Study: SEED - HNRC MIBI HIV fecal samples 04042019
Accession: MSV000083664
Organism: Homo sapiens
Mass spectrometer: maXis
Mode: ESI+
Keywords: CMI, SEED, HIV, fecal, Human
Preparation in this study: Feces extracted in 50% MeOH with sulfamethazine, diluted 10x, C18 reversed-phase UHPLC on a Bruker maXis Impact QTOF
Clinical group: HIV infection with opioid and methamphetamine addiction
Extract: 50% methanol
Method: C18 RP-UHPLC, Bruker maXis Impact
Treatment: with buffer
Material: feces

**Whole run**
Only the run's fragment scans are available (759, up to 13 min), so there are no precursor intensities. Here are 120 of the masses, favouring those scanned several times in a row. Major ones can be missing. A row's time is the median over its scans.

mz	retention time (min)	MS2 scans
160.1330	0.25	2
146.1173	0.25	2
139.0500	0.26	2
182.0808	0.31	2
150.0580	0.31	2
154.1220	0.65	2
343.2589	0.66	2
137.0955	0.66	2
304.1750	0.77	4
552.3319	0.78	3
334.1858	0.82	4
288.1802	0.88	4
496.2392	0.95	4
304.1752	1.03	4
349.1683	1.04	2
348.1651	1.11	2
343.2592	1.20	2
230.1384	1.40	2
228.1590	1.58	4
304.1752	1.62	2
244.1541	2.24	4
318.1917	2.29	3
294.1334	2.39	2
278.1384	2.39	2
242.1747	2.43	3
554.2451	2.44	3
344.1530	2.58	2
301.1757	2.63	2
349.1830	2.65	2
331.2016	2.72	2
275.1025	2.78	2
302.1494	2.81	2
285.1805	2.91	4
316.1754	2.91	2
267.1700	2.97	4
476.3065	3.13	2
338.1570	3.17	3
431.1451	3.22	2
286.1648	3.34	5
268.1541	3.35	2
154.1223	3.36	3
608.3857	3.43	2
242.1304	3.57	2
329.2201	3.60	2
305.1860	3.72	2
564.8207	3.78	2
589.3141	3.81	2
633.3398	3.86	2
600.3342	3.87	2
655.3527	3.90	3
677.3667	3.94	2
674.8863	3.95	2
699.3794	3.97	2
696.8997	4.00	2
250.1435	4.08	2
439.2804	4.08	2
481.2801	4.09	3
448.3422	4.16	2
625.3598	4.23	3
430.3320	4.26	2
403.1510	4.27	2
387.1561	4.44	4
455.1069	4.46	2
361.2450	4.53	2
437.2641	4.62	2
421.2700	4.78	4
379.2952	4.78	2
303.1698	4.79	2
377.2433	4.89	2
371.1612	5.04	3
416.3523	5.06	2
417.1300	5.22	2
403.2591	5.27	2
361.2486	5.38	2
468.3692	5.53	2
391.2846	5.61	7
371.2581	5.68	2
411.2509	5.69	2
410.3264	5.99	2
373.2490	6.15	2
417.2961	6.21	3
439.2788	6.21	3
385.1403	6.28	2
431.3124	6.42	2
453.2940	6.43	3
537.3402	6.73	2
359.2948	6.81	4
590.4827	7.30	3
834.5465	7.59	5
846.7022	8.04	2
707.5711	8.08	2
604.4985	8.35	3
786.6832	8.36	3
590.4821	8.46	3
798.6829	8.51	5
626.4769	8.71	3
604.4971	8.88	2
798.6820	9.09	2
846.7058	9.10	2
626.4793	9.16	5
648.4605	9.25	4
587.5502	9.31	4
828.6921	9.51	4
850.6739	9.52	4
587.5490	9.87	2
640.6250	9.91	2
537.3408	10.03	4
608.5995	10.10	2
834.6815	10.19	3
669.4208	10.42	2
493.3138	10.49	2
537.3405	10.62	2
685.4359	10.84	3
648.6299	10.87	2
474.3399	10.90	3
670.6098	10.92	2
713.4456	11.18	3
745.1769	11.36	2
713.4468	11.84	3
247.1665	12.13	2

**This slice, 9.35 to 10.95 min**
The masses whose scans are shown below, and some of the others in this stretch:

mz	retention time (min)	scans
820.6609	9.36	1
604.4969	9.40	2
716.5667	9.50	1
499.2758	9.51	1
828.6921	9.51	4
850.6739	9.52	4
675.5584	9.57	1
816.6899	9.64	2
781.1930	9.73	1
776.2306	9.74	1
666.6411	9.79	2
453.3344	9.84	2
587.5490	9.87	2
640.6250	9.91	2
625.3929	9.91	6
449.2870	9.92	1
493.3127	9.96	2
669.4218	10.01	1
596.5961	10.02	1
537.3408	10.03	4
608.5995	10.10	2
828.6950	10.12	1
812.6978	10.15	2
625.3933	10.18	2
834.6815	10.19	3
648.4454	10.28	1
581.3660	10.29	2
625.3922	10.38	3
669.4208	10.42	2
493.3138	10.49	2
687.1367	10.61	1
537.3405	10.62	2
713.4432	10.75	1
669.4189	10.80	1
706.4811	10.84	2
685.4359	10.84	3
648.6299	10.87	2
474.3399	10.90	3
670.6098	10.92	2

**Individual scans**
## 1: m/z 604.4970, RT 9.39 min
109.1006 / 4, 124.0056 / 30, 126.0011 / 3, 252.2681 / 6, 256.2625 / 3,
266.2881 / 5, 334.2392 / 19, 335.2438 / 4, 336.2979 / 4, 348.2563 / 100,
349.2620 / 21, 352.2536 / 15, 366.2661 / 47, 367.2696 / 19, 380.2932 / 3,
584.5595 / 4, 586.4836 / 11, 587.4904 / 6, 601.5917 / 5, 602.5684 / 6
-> [M+H]+ of C34H69NO5S; a weak lead is 3-hydroxy-2-(undecanoylamino)tricosane-1-sulfonic acid, CCCCCCCCCCCCCCCCCCCCC(O)C(CS(=O)(=O)O)NC(=O)CCCCCCCCCC or something close to it. Class: Fatty Acyls.
Annotated peaks: 124.0056 C2H6NO3S+ | 252.2681 C17H34N+ | 334.2392 C17H36NO3S+ | 348.2563 C18H38NO3S+ | 366.2661 C18H40NO4S+ | 586.4836 C34H68NO4S+ loss of H2O

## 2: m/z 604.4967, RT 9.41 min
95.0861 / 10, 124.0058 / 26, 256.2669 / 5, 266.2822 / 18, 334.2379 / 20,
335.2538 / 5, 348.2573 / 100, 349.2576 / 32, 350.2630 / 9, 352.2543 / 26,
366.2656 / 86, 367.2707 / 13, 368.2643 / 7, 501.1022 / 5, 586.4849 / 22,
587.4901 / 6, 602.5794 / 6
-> Neutral losses: H2O to 586.4849. Low-mass fragments fit 95.0861 C7H11+. No formula scored well. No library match.

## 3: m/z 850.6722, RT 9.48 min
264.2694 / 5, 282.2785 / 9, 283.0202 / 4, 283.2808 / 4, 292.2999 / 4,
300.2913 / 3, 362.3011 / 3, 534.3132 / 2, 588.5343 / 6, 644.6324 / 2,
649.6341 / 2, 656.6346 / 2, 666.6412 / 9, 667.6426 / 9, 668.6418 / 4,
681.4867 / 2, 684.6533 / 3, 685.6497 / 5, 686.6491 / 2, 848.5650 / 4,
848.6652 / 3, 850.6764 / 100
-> Probably HexCer 42:1;O3, C48H93NO9, as [M+Na]+. Another ion of the same compound would help confirm this.
Annotated peaks: 264.2694 C18H34N+ | 282.2785 C18H36NO+ | 292.2999 C20H38N+ | 362.3011 C21H41NNaO2+ | 656.6346 C44H82NO2+ | 666.6412 C42H84NO4+ loss of C6H9NaO5 | 681.4867 C37H70NaO9+ loss of C11H23N | 685.6497 C46H85O3+ | 850.6764 precursor

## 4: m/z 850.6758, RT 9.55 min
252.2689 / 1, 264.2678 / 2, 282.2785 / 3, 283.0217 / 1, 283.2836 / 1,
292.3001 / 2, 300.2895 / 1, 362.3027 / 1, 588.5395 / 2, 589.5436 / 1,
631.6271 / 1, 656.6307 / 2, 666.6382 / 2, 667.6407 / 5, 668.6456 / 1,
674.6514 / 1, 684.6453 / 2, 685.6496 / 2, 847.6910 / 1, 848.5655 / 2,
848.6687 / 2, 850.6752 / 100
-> Probably HexCer 42:1;O3, C48H93NO9, as [M+Na]+. Another ion of the same compound would help confirm this.
Annotated peaks: 252.2689 C17H34N+ | 264.2678 C18H34N+ | 282.2785 C18H36NO+ | 292.3001 C20H38N+ | 300.2895 C18H38NO2+ | 362.3027 C21H41NNaO2+ | 589.5436 C38H71NO3+• | 666.6382 C42H84NO4+ loss of C6H9NaO5 | 667.6407 C46H83O2+ | 685.6496 C46H85O3+ | 850.6752 precursor

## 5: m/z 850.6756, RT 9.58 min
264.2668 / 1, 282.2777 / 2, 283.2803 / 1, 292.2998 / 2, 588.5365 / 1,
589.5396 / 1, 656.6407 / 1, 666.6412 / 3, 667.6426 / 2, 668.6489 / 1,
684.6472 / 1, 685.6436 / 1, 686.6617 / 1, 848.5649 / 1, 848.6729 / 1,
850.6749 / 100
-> Probably HexCer 42:1;O3, C48H93NO9, as [M+Na]+. Another ion of the same compound would help confirm this.
Annotated peaks: 282.2777 C18H36NO+ | 292.2998 C20H38N+ | 588.5365 C38H70NO3+ | 589.5396 C35H73O6+ | 666.6412 C42H84NO4+ loss of C6H9NaO5 | 684.6472 C42H86NO5+ loss of C6H7NaO4 | 685.6436 C44H86NaO3+ loss of C4H7NO6 | 686.6617 C42H88NO5+ loss of C6H5NaO4 | 850.6749 precursor

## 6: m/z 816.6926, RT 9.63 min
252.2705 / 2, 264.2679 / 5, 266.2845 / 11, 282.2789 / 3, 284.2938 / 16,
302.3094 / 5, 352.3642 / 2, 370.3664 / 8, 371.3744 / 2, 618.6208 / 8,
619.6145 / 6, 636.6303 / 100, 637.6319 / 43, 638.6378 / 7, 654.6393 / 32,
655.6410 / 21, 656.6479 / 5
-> Ion C47H94NO9+, likely [M+H]+ of C47H93NO9; structure open. Class: Sphingolipids.
Annotated peaks: 264.2679 C18H34N+ | 266.2845 C18H36N+ | 284.2938 C18H38NO+ | 370.3664 C23H48NO2+ | 619.6145 C45H79+ | 636.6303 C41H82NO3+ loss of C6H12O6 | 654.6393 C41H84NO4+ loss of C6H10O5 | 655.6410 C45H83O2+

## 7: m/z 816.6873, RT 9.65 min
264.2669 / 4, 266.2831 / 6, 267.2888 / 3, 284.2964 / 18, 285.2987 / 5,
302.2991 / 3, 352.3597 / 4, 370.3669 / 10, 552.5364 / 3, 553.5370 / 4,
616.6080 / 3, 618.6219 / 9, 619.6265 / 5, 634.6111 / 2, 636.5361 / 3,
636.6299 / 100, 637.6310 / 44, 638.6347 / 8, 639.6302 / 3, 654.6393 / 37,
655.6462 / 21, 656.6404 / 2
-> Ion C47H94NO9+, likely [M+H]+ of C47H93NO9; structure open. Class: Sphingolipids.
Annotated peaks: 264.2669 C18H34N+ | 266.2831 C18H36N+ | 370.3669 C23H48NO2+ | 636.6299 C41H82NO3+ loss of C6H12O6 | 654.6393 C41H84NO4+ loss of C6H10O5

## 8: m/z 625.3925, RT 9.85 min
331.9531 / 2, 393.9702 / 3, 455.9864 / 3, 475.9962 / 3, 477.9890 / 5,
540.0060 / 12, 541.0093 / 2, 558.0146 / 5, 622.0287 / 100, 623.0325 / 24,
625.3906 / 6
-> Composition C32H58NaO10+; not identified further. Another ion of the same compound would help confirm this. Some main peaks are unassigned, so the spectrum may be mixed.

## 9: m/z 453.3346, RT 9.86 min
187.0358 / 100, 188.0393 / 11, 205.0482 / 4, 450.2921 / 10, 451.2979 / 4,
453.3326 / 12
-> Best ion formula, uncertain: C28H46NaO3+.
Annotated peaks: 187.0358 C9H8NaO3+ | 453.3326 precursor
Candidates for C28H46O3 [M+Na]+, with the chance of each: 11% Cc1c(O)cc2c(c1C=O)OC(C)(CCCC(C)CCCC(C)CCCC(C)C)CC2 | 10% Cc1cc(O)c(C=O)c2c1OC(C)(CCCC(C)CCCC(C)CCCC(C)C)CC2 | 6% CC(=O)c1c(O)ccc2c1OC(C)(CCCC(C)CCCC(C)CCCC(C)C)CC2 | 4% CC(=O)c1cc2c(cc1O)OC(C)(CCCC(C)CCCC(C)CCCC(C)C)CC2 | 69% other

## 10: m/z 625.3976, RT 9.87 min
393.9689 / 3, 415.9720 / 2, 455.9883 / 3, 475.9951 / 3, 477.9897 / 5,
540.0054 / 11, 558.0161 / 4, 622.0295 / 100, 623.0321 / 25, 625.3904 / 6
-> Best ion formula, uncertain: C34H57O10+. The call may need more than this one scan. Some main peaks are unassigned, so the spectrum may be mixed.

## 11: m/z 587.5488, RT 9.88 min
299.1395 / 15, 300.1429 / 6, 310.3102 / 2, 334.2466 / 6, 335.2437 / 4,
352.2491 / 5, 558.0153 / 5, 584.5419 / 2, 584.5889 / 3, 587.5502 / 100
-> Composition C36H72N2NaO2+; not identified further. Another ion of the same compound would help confirm this.

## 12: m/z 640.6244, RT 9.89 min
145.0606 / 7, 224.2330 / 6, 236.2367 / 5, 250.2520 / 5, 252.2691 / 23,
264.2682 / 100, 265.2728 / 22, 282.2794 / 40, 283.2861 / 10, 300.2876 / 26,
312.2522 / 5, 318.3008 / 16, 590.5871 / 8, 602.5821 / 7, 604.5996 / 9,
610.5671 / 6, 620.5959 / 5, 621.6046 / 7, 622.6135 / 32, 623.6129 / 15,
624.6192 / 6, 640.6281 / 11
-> Best ion formula, uncertain: C40H82NO4+. Class: Sphingolipids.
Annotated peaks: 236.2367 C16H30N+ | 250.2520 C17H32N+ | 252.2691 C17H34N+ | 264.2682 C18H34N+ | 282.2794 C18H36NO+ | 312.2522 C18H34NO3+ | 318.3008 C18H40NO3+ | 590.5871 C39H76NO2+ | 604.5996 C40H78NO2+ loss of 2 H2O | 622.6135 C40H80NO3+ loss of H2O | 640.6281 precursor

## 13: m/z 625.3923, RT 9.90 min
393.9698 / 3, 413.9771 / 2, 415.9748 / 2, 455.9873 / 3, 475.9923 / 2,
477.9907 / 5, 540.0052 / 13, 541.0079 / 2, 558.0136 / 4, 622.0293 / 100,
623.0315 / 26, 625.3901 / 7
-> Composition C32H58NaO10+; not identified further. Another ion of the same compound would help confirm this. Some main peaks are unassigned, so the spectrum may be mixed.

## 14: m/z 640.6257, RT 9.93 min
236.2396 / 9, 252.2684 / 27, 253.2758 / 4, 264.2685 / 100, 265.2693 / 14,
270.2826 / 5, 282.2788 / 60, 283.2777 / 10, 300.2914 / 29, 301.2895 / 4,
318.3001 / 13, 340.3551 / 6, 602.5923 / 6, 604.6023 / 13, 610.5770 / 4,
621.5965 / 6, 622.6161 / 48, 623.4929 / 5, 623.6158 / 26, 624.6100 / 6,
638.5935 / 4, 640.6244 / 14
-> A weak lead: Cer 40:0;O3, C40H81NO4, [M+H]+. This scan alone may not settle the call.
Annotated peaks: 252.2684 C17H34N+ | 264.2685 C18H34N+ | 282.2788 C18H36NO+ | 301.2895 C22H37+ | 318.3001 C18H40NO3+ | 604.6023 C40H78NO2+ loss of 2 H2O | 610.5770 C38H76NO4+ loss of C2H6 | 640.6244 precursor

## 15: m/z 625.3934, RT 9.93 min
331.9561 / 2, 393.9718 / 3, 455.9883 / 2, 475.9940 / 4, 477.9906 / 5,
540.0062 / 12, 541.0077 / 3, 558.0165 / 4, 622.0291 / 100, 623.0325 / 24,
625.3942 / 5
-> Composition C32H58NaO10+; not identified further. Another ion of the same compound would help confirm this. Some main peaks are unassigned, so the spectrum may be mixed.

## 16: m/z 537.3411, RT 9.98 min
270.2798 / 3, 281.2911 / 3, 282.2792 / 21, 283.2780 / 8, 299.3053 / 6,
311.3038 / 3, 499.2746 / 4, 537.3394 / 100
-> Best ion formula, uncertain: C28H50NaO8+. Another ion of the same compound would help confirm this.

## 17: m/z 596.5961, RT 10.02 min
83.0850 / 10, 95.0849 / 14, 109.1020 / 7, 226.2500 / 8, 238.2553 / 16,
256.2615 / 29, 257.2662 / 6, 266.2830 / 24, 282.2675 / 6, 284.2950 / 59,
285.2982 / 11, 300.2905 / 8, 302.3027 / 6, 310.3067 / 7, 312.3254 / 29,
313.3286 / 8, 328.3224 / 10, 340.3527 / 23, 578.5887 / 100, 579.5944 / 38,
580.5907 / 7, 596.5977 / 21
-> A weak lead: Cer 38:0;O2, C38H77NO3, [M+H]+.
Annotated peaks: 83.0850 C6H11+ | 95.0849 C7H11+ | 109.1020 C8H13+ | 266.2830 C18H36N+ | 284.2950 C18H38NO+ | 300.2905 C18H38NO2+ | 312.3254 C20H42NO+ | 578.5887 C38H76NO2+ loss of H2O | 596.5977 precursor

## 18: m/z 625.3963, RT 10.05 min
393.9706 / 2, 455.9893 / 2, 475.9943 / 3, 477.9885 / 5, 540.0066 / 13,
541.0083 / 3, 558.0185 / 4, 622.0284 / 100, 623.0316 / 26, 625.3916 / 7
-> Best ion formula, uncertain: C34H57O10+. The call may need more than this one scan. Some main peaks are unassigned, so the spectrum may be mixed.

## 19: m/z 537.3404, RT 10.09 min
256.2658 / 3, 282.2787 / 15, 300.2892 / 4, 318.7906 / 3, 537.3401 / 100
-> Best ion formula, uncertain: C28H50NaO8+. Another ion of the same compound would help confirm this.

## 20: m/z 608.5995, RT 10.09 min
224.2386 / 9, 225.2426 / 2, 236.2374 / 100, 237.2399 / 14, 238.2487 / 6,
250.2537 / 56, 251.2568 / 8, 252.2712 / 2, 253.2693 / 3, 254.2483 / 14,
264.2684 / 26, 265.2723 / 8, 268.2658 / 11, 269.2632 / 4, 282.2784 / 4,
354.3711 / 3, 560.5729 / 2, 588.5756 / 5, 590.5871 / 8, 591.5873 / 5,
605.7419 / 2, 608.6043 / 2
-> A weak lead: Cer 39:1;O2, C39H77NO3, [M+H]+.
Annotated peaks: 236.2374 C16H30N+ | 250.2537 C17H32N+ | 254.2483 C16H32NO+ | 264.2684 C18H34N+ | 282.2784 C18H36NO+ | 590.5871 C39H76NO2+ loss of H2O

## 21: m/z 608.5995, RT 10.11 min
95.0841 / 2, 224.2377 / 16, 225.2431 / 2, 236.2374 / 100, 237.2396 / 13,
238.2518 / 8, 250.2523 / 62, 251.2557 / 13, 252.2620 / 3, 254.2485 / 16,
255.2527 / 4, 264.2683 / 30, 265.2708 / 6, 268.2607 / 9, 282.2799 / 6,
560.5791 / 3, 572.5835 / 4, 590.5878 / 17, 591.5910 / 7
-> ceramide; Cer 39:1;O2; C39H77NO3; [M+H]+. Sum composition; the individual chains are not resolved.
Annotated peaks: 224.2377 C15H30N+ | 236.2374 C16H30N+ | 238.2518 C16H32N+ | 250.2523 C17H32N+ | 254.2485 C16H32NO+ | 264.2683 C18H34N+ | 282.2799 C18H36NO+ | 590.5878 C39H76NO2+ loss of H2O

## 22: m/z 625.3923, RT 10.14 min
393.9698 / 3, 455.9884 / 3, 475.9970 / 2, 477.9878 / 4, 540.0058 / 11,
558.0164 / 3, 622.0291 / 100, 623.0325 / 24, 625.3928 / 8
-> Best ion formula, uncertain: C34H57O10+. The call may need more than this one scan. Some main peaks are unassigned, so the spectrum may be mixed.

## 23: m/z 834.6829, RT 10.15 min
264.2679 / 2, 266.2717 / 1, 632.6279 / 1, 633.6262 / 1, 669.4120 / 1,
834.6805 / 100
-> Best ion formula, uncertain: C50H92NO8+. This scan alone may not settle the call.

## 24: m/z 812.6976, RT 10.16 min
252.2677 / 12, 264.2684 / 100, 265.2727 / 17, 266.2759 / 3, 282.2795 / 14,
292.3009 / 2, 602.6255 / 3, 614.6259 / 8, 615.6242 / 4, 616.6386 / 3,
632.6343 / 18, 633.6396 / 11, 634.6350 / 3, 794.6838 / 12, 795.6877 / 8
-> HexCer 18:1;O2/24:0, C48H93NO8, [M+H]+; hexosylceramide by its class-specific fragments.
Annotated peaks: 252.2677 C17H34N+ | 264.2684 C18H34N+ | 282.2795 C18H36NO+ | 632.6343 C42H82NO2+ loss of C6H12O6 | 794.6838 C48H92NO7+ loss of H2O

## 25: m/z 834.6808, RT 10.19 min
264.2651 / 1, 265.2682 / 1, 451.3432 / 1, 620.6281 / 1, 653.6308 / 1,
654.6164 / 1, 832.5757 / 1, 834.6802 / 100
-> Elutes with scan 24, and the two masses fit one molecule, C48H93NO8, as [M+H]+ there and [M+Na]+ here. Probably HexCer 42:1;O2, C48H93NO8, as [M+Na]+. Another ion of the same compound would help confirm this.
Annotated peaks: 264.2651 C16H35NNa+ | 654.6164 C42H81NNaO2+ loss of C6H12O6 | 834.6802 precursor

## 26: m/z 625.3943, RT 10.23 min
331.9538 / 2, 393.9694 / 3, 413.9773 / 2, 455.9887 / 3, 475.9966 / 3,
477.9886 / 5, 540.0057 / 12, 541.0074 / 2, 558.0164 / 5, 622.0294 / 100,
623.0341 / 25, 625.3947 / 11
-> Best ion formula, uncertain: C34H57O10+. The call may need more than this one scan. Some main peaks are unassigned, so the spectrum may be mixed.

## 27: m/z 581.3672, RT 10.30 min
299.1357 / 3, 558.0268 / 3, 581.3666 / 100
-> Best ion formula, uncertain: C32H53O9+. This scan alone may not settle the call.

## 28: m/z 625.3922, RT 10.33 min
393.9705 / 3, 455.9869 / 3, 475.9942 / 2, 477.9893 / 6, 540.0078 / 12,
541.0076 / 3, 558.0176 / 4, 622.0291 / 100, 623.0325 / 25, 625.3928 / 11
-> Best ion formula, uncertain: C32H58NaO10+. Another ion of the same compound would help confirm this. Some main peaks are unassigned, so the spectrum may be mixed.

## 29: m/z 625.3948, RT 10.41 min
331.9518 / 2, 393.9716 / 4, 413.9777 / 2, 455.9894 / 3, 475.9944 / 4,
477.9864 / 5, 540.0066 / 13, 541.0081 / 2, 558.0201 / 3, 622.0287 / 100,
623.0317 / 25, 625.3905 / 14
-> Best ion formula, uncertain: C32H58NaO10+. Another ion of the same compound would help confirm this. Some main peaks are unassigned, so the spectrum may be mixed.

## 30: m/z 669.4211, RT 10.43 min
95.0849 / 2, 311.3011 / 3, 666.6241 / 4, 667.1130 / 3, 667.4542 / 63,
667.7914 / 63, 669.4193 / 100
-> Best ion formula, uncertain: C34H62NaO11+. Another ion of the same compound would help confirm this.

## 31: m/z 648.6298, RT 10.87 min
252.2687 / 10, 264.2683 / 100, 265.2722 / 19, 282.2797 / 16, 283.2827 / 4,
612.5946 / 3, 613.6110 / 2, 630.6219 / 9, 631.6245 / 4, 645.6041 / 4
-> Fragments are those of a ceramide. Mass fits Cer 18:1;O2/24:1, C42H81NO3, as [M+H]+.
Annotated peaks: 252.2687 C17H34N+ | 264.2683 C18H34N+ | 282.2797 C18H36NO+

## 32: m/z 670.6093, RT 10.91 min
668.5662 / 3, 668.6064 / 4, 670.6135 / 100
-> Appears at about the same time as scan 31, and together they fit one molecule, C42H81NO3, as [M+H]+ there and [M+Na]+ here. That would make the ion C42H81NNaO3+.

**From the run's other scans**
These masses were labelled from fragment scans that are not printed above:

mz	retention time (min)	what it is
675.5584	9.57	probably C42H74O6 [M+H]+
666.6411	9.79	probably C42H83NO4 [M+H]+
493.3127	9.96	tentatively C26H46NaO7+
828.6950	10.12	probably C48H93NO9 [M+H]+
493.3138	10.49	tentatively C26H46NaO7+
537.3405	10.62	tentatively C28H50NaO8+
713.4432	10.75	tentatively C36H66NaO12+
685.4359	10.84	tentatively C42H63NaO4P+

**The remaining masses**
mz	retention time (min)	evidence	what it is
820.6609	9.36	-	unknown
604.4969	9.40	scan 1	tentatively 3-hydroxy-2-(undecanoylamino)tricosane-1-sulfonic acid or an isomer, C34H69NO5S [M+H]+
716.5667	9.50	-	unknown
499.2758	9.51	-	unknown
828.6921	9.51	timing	probably [M+H]+ of the molecule that gives 850.6739 (likely HexCer 42:1;O3)
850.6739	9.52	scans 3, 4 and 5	likely HexCer 42:1;O3, C48H93NO9 [M+Na]+
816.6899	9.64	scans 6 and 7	probably C47H93NO9 [M+H]+
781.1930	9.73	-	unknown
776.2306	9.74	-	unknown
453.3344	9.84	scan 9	tentatively C28H46NaO3+
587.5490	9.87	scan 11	probably C36H72N2NaO2+
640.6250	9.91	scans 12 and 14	tentatively Cer 40:0;O3, C40H81NO4 [M+H]+
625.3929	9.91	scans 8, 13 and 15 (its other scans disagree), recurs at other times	probably C32H58NaO10+ (the spectrum may be mixed) (perhaps background, or a peak's tail)
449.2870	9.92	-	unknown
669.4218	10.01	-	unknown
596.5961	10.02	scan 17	tentatively Cer 38:0;O2, C38H77NO3 [M+H]+
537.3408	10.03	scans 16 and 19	tentatively C28H50NaO8+
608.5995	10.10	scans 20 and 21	Cer 39:1;O2, C39H77NO3 [M+H]+
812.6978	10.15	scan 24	HexCer 18:1;O2/24:0, C48H93NO8 [M+H]+
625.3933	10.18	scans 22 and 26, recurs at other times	tentatively C34H57O10+ (the spectrum may be mixed) (perhaps background, or a peak's tail)
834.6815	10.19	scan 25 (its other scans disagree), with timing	probably [M+Na]+ of the molecule that gives 812.6978 (HexCer 18:1;O2/24:0)
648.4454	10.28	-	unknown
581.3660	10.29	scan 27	tentatively C32H53O9+
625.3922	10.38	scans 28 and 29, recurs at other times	tentatively C32H58NaO10+ (the spectrum may be mixed) (perhaps background, or a peak's tail)
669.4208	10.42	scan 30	tentatively C34H62NaO11+
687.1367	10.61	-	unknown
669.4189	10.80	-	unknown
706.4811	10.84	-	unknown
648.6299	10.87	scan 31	Cer 18:1;O2/24:1, C42H81NO3 [M+H]+
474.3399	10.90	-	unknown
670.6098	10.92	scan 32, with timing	probably [M+Na]+ of the molecule that gives 648.6299 (Cer 18:1;O2/24:1)

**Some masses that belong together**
- At 9.52 min, 2 masses probably come from one molecule, likely HexCer 42:1;O3 (C48H93NO9): 850.6739 [M+Na]+ and 828.6921 [M+H]+.
- At 10.15 min, 2 masses probably come from one molecule, HexCer 18:1;O2/24:0 (C48H93NO8): 812.6978 [M+H]+ and 834.6815 [M+Na]+.
- At 10.87 min, 2 masses probably come from one molecule, Cer 18:1;O2/24:1 (C42H81NO3): 648.6299 [M+H]+ and 670.6098 [M+Na]+.